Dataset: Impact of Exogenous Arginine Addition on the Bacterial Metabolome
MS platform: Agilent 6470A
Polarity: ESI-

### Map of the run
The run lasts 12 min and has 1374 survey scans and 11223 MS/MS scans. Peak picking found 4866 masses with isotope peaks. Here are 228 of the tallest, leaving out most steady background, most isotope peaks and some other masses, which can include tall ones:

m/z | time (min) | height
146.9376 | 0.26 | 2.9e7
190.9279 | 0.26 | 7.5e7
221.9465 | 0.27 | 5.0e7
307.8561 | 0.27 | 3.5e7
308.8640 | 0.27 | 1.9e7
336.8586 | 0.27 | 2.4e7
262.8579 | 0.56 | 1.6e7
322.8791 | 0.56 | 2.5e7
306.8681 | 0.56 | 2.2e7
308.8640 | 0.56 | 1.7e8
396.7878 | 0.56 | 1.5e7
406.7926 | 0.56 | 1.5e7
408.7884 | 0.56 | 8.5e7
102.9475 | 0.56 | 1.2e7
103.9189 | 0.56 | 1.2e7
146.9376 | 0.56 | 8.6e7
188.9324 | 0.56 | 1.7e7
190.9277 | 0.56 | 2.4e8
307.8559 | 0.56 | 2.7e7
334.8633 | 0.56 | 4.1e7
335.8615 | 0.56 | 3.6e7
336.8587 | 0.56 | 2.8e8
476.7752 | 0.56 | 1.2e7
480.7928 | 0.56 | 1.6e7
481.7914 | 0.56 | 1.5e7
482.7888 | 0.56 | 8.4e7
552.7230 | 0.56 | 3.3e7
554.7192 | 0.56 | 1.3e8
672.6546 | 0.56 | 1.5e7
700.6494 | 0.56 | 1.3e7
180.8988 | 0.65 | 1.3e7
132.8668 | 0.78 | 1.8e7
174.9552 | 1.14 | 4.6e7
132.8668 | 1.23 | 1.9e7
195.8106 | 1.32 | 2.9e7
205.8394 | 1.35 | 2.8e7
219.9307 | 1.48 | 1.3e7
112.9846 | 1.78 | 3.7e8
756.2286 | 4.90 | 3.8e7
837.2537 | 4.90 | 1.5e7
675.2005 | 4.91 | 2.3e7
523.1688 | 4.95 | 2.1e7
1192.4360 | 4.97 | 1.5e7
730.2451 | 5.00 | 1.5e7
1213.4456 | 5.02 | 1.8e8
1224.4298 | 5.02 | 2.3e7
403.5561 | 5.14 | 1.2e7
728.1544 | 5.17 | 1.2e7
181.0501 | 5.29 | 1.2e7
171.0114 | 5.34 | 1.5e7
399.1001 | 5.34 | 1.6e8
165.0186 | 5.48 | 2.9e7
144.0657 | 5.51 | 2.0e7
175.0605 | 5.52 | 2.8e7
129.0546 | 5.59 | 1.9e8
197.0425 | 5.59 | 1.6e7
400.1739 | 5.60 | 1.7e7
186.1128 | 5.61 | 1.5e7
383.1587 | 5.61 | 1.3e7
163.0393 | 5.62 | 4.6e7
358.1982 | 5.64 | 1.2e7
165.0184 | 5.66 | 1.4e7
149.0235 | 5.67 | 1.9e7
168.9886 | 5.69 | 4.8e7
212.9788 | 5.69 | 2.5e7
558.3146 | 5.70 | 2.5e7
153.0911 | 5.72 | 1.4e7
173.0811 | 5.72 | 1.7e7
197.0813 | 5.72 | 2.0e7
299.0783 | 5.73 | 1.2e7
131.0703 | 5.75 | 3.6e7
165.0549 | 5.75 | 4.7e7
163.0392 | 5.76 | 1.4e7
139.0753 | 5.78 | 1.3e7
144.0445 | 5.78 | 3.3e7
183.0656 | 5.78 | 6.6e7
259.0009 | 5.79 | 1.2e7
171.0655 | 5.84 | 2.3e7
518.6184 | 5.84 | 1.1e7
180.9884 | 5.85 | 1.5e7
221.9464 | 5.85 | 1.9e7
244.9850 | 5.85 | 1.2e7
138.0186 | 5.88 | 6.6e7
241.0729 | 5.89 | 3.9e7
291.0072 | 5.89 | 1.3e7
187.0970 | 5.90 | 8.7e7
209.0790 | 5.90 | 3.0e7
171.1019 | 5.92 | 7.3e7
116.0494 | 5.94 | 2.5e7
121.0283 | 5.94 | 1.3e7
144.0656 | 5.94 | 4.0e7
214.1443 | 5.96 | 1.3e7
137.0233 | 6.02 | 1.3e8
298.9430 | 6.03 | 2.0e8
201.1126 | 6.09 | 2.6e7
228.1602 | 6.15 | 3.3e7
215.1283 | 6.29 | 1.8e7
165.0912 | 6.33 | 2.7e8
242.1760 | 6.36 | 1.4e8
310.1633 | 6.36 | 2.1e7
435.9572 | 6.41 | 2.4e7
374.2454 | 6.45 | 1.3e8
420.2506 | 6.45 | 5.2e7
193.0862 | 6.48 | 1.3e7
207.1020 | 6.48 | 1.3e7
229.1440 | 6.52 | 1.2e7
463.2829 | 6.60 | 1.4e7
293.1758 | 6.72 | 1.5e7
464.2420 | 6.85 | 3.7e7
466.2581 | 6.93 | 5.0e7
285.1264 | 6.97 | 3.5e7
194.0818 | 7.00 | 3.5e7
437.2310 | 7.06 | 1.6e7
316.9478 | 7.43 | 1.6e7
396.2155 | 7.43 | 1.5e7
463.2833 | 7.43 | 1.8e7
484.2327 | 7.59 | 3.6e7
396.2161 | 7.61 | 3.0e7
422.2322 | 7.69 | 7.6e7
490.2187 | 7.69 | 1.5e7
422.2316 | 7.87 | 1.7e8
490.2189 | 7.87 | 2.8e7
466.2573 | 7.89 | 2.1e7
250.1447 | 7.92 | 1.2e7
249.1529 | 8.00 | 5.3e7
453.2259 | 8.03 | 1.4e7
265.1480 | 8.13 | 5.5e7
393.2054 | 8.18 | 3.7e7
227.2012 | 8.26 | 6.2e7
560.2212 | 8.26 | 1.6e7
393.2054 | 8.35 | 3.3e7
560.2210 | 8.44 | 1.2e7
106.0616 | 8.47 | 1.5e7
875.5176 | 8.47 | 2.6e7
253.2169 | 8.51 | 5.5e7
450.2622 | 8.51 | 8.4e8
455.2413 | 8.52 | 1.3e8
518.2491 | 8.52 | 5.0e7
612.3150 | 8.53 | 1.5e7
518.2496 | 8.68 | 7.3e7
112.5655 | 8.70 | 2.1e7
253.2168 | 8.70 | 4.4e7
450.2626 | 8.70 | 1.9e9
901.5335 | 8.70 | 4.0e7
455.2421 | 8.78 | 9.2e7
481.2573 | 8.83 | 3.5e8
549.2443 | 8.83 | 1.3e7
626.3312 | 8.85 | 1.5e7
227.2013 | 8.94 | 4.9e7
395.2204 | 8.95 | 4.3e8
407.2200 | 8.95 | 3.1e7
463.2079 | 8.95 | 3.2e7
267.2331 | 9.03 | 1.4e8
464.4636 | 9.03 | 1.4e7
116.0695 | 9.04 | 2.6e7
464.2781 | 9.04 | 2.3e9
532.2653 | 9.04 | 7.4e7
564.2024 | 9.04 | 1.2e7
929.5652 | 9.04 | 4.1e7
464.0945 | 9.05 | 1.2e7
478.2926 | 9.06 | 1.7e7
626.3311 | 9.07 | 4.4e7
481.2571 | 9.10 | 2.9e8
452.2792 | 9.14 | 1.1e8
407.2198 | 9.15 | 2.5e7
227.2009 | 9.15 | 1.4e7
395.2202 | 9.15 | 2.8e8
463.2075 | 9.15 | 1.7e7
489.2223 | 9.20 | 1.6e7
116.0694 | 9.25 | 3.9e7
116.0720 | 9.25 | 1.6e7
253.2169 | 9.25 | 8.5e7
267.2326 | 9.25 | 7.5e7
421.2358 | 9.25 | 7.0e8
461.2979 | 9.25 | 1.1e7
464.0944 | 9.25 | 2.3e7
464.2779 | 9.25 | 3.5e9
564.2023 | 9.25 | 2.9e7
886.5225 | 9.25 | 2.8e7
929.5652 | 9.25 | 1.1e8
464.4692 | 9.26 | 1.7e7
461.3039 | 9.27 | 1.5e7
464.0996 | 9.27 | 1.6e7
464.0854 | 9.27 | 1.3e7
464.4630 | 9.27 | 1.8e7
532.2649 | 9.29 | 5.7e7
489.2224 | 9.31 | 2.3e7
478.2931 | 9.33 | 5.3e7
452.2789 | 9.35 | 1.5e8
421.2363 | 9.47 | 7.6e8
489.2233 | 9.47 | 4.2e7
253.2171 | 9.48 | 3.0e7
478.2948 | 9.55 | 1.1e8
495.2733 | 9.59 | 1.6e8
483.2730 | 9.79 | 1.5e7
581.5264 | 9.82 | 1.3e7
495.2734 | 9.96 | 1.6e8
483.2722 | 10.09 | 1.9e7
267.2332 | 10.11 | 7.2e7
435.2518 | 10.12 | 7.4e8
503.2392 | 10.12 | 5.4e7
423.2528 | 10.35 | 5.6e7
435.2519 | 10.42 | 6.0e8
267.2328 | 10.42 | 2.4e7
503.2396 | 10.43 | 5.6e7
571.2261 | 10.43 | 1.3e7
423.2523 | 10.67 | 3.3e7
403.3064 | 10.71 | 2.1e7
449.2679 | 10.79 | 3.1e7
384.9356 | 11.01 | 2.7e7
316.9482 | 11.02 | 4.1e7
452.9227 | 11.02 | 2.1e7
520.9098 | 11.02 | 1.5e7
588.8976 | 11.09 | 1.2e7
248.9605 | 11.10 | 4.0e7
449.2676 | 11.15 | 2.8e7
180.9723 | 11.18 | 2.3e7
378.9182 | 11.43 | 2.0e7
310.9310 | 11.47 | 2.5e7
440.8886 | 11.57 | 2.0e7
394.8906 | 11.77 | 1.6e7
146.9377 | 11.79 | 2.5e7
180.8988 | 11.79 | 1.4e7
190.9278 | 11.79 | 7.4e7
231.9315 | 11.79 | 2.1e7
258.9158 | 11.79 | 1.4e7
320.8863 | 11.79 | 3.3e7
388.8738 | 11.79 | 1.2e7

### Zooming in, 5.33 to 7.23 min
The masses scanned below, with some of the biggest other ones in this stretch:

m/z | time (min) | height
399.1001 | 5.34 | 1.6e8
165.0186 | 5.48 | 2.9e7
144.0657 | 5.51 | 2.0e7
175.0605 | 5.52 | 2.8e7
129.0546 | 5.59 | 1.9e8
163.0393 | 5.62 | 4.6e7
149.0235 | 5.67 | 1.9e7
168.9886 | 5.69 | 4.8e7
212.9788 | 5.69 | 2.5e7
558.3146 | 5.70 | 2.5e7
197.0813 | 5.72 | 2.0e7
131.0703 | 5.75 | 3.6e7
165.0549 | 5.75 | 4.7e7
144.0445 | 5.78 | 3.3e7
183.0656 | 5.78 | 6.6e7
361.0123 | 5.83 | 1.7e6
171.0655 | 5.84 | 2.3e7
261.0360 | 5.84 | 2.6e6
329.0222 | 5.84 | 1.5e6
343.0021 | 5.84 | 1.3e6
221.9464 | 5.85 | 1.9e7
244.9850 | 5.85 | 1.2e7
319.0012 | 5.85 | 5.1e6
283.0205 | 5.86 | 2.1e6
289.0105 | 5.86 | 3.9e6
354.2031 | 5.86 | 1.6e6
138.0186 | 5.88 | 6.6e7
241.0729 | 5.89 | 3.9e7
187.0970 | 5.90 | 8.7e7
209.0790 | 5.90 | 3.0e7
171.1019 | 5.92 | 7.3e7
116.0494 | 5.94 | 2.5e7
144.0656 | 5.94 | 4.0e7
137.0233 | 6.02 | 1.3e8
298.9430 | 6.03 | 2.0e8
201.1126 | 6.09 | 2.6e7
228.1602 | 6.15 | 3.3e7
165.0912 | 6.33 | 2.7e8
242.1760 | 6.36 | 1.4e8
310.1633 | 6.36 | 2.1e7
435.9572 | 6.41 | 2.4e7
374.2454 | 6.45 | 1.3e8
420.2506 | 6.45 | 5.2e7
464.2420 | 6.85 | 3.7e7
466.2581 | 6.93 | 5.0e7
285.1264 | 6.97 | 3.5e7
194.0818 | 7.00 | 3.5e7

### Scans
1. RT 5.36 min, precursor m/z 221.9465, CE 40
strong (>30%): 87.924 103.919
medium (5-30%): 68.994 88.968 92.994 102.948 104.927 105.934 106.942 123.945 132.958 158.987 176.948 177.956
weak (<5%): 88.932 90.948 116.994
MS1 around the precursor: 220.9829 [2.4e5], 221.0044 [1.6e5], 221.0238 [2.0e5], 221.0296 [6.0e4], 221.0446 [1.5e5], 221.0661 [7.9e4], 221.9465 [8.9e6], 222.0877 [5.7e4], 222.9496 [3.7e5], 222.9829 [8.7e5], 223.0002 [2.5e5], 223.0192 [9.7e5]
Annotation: Reads as inorganic or metal-containing ion.

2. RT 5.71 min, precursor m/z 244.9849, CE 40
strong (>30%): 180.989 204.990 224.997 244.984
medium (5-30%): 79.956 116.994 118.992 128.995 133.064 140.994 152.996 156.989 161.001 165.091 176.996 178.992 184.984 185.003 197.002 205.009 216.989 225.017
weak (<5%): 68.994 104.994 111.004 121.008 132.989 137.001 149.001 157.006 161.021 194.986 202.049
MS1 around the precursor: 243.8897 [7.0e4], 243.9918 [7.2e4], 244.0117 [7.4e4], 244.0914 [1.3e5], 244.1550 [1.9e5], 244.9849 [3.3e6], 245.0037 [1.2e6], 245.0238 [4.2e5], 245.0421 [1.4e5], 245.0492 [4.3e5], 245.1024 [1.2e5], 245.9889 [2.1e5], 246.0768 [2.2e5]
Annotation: Best ion formula, uncertain: C8F7O-. Another ion of the same compound would help confirm this.

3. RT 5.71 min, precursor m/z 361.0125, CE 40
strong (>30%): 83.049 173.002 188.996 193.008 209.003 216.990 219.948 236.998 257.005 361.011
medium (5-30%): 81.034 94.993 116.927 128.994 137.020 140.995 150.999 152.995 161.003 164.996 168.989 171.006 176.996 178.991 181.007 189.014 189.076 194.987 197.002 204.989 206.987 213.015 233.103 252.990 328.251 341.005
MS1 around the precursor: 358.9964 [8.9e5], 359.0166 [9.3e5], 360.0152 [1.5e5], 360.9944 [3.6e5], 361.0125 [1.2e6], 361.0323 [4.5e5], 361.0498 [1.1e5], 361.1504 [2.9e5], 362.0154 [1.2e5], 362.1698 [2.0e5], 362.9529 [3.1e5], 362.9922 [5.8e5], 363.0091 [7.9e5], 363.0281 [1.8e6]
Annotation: Formula candidates: C8H14N2O10PS- 0.17. Mass differences fit HF to 341.005.

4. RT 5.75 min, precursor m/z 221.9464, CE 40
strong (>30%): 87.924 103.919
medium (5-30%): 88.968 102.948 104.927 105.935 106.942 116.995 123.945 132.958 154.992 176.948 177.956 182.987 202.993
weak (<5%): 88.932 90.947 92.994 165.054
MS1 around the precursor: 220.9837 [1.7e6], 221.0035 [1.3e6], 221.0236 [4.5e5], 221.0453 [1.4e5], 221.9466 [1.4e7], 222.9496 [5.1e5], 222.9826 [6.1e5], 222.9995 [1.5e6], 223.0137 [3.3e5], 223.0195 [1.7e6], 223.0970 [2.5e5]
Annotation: Reads as inorganic or metal-containing ion.

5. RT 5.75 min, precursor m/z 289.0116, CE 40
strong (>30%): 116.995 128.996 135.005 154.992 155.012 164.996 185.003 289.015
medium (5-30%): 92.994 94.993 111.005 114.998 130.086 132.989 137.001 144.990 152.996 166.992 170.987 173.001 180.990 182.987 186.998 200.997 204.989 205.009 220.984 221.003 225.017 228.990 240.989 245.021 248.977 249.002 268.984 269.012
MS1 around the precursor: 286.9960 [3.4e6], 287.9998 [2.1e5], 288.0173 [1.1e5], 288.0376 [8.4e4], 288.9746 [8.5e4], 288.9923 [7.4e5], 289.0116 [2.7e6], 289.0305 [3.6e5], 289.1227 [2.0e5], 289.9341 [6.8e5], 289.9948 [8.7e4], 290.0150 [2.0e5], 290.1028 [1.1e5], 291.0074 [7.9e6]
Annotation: Mass differences fit CO2 to 245.021, C2H4O2 to 228.990.

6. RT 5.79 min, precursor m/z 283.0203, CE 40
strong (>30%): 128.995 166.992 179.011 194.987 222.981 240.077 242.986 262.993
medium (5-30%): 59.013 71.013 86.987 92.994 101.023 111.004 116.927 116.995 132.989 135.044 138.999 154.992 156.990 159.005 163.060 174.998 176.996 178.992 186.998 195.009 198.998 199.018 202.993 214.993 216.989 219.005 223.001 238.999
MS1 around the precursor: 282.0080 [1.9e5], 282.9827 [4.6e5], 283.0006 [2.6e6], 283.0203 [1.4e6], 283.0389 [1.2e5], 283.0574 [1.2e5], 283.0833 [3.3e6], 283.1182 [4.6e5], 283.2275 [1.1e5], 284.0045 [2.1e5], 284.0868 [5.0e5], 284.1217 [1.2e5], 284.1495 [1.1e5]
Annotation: Unassigned. The spectrum may be mixed.

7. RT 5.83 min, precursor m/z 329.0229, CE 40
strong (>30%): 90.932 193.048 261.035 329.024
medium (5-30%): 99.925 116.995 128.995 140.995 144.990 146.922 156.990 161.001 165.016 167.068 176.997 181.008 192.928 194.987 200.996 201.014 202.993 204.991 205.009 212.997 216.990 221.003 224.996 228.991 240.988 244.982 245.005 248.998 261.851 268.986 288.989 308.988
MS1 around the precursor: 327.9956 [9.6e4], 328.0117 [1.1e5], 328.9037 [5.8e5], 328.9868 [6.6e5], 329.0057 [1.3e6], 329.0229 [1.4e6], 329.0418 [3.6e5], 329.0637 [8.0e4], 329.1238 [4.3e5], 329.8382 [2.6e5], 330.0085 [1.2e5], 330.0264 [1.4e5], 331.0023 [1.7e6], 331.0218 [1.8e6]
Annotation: Best ion formula, uncertain: C9H8F7O5-. Another ion of the same compound would help confirm this. The spectrum may be mixed.

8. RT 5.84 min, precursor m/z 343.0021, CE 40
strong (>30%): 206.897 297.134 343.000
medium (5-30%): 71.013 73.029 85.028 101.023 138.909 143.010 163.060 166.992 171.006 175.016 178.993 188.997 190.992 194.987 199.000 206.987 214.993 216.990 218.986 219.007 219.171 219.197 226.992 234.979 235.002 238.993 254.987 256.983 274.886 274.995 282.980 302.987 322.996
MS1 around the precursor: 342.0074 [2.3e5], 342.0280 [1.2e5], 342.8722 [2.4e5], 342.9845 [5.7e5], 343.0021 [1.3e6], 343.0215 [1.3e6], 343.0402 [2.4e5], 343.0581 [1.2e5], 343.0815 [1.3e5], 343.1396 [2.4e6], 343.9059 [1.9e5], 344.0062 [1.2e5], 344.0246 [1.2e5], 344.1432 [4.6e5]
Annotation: Mass differences fit HF to 322.996. The spectrum may be mixed.

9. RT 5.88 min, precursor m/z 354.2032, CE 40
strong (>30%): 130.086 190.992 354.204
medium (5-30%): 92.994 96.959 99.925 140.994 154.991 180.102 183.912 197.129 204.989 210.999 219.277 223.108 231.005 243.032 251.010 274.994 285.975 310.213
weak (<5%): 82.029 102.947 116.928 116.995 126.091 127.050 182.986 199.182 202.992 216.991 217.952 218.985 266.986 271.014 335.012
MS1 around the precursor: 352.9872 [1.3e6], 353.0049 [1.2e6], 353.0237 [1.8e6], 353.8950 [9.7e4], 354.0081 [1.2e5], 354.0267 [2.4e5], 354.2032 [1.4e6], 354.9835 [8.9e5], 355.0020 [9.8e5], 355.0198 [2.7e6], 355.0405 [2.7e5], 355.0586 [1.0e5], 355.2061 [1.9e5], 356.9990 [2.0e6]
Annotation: C17H28N3O5-; most likely C17H29N3O5 as [M-H]-. No structure assigned.

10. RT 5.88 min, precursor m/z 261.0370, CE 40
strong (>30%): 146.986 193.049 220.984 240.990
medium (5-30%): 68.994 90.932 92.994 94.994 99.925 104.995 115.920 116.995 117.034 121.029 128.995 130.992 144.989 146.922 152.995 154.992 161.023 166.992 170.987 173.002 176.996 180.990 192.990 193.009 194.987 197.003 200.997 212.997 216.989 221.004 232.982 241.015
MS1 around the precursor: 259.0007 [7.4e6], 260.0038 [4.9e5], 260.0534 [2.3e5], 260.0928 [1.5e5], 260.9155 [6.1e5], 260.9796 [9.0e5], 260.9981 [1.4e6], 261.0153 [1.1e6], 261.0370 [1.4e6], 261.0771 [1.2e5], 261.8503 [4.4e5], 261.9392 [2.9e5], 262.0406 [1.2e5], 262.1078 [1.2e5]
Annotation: Best ion formula, uncertain: C11H10NaO6-. Another ion of the same compound would help confirm this. The spectrum may be mixed.

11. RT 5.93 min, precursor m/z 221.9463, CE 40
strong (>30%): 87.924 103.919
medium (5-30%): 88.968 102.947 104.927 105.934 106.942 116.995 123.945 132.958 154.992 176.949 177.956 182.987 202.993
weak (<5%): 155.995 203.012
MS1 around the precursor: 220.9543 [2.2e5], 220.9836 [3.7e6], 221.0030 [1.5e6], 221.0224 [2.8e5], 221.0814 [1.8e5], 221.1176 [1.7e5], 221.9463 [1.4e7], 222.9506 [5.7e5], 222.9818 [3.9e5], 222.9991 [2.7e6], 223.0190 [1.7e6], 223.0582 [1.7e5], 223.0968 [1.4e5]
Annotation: Reads as inorganic or metal-containing ion.

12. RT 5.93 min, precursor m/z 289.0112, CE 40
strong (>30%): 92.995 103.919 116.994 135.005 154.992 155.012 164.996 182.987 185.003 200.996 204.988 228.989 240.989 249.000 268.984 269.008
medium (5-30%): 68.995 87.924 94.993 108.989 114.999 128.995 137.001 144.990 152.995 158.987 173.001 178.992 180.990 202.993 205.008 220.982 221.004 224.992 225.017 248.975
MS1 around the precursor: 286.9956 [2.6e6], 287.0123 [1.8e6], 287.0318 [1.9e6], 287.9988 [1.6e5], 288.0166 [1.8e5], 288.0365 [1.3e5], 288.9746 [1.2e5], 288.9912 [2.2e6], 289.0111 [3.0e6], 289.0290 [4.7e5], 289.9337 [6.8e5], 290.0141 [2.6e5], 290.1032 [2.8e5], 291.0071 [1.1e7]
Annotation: Mass differences fit C2H4O2 to 228.989, CH2O2 + H2O to 224.992.

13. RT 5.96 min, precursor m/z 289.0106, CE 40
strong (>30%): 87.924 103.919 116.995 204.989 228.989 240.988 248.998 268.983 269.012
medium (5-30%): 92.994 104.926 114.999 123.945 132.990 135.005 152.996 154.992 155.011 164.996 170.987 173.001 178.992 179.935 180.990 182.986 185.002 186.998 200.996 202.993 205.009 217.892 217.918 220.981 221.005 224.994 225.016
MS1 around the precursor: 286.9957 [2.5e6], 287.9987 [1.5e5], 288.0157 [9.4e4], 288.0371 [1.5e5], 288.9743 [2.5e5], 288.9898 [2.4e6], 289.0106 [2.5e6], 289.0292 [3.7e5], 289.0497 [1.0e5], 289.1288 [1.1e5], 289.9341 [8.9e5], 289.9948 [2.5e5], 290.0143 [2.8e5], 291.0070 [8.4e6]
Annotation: Mass differences fit C2H4O2 to 228.989. The spectrum may be mixed.

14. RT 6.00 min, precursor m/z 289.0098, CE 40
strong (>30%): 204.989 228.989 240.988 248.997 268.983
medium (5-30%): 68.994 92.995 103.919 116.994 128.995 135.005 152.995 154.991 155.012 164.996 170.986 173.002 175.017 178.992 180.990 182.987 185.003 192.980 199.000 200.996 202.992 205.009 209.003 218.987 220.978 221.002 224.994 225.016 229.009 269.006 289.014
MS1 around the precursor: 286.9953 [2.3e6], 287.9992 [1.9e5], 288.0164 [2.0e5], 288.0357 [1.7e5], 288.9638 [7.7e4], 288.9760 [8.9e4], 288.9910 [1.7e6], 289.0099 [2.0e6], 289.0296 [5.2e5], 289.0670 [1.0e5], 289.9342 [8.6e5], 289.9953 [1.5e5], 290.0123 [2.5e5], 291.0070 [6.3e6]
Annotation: Mass differences fit C2H4O2 to 228.989. The spectrum may be mixed.

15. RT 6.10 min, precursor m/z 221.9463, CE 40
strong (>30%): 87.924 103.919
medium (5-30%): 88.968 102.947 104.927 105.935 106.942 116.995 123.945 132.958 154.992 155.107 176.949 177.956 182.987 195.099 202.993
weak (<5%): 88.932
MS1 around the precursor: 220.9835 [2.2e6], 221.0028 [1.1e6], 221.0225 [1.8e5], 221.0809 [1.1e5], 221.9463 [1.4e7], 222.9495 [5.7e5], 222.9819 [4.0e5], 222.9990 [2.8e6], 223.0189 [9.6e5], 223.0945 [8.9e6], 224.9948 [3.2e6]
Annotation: Reads as inorganic or metal-containing ion.

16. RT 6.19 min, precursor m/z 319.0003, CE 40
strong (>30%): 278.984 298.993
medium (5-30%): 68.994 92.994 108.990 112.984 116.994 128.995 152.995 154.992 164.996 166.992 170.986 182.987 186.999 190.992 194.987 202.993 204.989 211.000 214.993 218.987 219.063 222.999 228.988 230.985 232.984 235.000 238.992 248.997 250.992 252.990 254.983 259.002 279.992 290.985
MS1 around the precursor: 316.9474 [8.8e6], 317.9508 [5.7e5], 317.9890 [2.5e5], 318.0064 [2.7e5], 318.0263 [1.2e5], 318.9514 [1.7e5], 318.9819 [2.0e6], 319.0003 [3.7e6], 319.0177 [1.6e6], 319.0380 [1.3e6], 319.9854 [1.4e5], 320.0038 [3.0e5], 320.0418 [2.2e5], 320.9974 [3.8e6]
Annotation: Mass differences fit HF to 298.993. The spectrum may be mixed.

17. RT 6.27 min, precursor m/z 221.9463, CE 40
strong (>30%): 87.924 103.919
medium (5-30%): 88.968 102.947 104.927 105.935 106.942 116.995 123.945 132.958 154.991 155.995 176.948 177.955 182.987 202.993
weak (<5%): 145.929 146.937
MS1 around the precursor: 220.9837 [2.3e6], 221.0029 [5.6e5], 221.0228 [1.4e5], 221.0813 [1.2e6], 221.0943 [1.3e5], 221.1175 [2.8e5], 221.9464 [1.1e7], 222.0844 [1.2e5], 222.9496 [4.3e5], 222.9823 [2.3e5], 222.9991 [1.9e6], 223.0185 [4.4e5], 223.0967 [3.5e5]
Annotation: Reads as inorganic or metal-containing ion.

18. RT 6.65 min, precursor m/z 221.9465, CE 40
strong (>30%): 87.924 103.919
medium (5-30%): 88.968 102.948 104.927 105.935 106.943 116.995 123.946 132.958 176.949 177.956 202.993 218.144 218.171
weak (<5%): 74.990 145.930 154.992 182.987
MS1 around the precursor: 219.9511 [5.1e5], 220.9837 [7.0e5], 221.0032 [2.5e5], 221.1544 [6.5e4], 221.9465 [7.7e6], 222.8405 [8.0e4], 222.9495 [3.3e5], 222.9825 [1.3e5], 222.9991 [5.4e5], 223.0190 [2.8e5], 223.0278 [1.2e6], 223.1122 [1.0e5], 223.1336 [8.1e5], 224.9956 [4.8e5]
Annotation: Reads as inorganic or metal-containing ion.

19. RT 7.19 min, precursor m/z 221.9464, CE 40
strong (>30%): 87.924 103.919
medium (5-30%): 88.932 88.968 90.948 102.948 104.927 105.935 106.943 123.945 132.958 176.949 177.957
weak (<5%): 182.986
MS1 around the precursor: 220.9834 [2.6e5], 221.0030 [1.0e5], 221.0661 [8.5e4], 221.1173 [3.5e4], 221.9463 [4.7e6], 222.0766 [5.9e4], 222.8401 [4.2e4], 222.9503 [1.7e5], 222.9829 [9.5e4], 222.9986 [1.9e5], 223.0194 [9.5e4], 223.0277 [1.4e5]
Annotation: Reads as inorganic or metal-containing ion.

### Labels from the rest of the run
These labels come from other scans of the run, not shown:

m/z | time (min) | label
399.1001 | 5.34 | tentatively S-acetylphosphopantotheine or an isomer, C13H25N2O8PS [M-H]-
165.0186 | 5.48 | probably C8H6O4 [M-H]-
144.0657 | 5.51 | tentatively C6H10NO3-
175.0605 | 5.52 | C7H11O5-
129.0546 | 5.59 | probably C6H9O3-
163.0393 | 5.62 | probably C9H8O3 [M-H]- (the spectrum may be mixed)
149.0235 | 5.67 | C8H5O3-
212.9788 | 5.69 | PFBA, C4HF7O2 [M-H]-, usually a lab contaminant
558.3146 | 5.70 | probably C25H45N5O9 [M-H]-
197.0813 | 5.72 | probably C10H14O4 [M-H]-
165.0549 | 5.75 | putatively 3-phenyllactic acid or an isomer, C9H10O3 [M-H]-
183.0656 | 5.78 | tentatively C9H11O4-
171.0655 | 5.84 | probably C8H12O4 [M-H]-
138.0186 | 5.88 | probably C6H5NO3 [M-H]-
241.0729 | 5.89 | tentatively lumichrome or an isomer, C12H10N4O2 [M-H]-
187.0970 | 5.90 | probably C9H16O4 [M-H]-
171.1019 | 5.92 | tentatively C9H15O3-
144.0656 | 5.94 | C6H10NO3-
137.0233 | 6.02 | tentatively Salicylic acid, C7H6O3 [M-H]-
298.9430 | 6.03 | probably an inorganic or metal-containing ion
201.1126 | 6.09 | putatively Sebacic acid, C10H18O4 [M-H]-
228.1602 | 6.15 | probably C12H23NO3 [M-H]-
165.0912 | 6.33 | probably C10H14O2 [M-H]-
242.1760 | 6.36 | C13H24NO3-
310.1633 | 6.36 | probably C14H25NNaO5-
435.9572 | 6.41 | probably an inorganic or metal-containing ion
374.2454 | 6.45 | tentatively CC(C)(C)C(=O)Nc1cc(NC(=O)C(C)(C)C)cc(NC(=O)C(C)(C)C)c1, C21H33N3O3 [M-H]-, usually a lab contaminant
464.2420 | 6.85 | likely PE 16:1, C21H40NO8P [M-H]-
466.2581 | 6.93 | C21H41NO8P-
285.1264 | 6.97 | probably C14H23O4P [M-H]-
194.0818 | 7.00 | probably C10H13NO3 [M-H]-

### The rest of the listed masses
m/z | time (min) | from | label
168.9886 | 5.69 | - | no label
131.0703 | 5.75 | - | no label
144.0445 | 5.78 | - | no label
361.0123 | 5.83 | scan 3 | no label
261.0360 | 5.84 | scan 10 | tentatively C11H10NaO6- (the spectrum may be mixed)
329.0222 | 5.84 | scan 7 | tentatively C9H8F7O5- (the spectrum may be mixed)
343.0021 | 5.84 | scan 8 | no label
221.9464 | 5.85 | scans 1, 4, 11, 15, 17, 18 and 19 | probably an inorganic or metal-containing ion
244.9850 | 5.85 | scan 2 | tentatively C8F7O-
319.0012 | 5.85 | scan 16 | no label
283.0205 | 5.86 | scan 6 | no label
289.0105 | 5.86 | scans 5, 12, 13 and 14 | no label
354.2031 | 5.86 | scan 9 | probably C17H29N3O5 [M-H]-
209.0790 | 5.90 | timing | probably [M+Na-2H]- of the molecule that gives 187.0970 (C9H16O4)
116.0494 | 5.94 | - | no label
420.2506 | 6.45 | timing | probably [M+HCOO]- of the molecule that gives 374.2454 (C21H33N3O3), usually a lab contaminant

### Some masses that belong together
- At 5.90 min, 2 masses probably come from one molecule, C9H16O4: 187.0970 [M-H]- and 209.0790 [M+Na-2H]-.
- At 6.45 min, 2 masses probably come from one molecule, tentatively CC(C)(C)C(=O)Nc1cc(NC(=O)C(C)(C)C)cc(NC(=O)C(C)(C)C)c1 (C21H33N3O3), usually a lab contaminant: 374.2454 [M-H]- and 420.2506 [M+HCOO]-.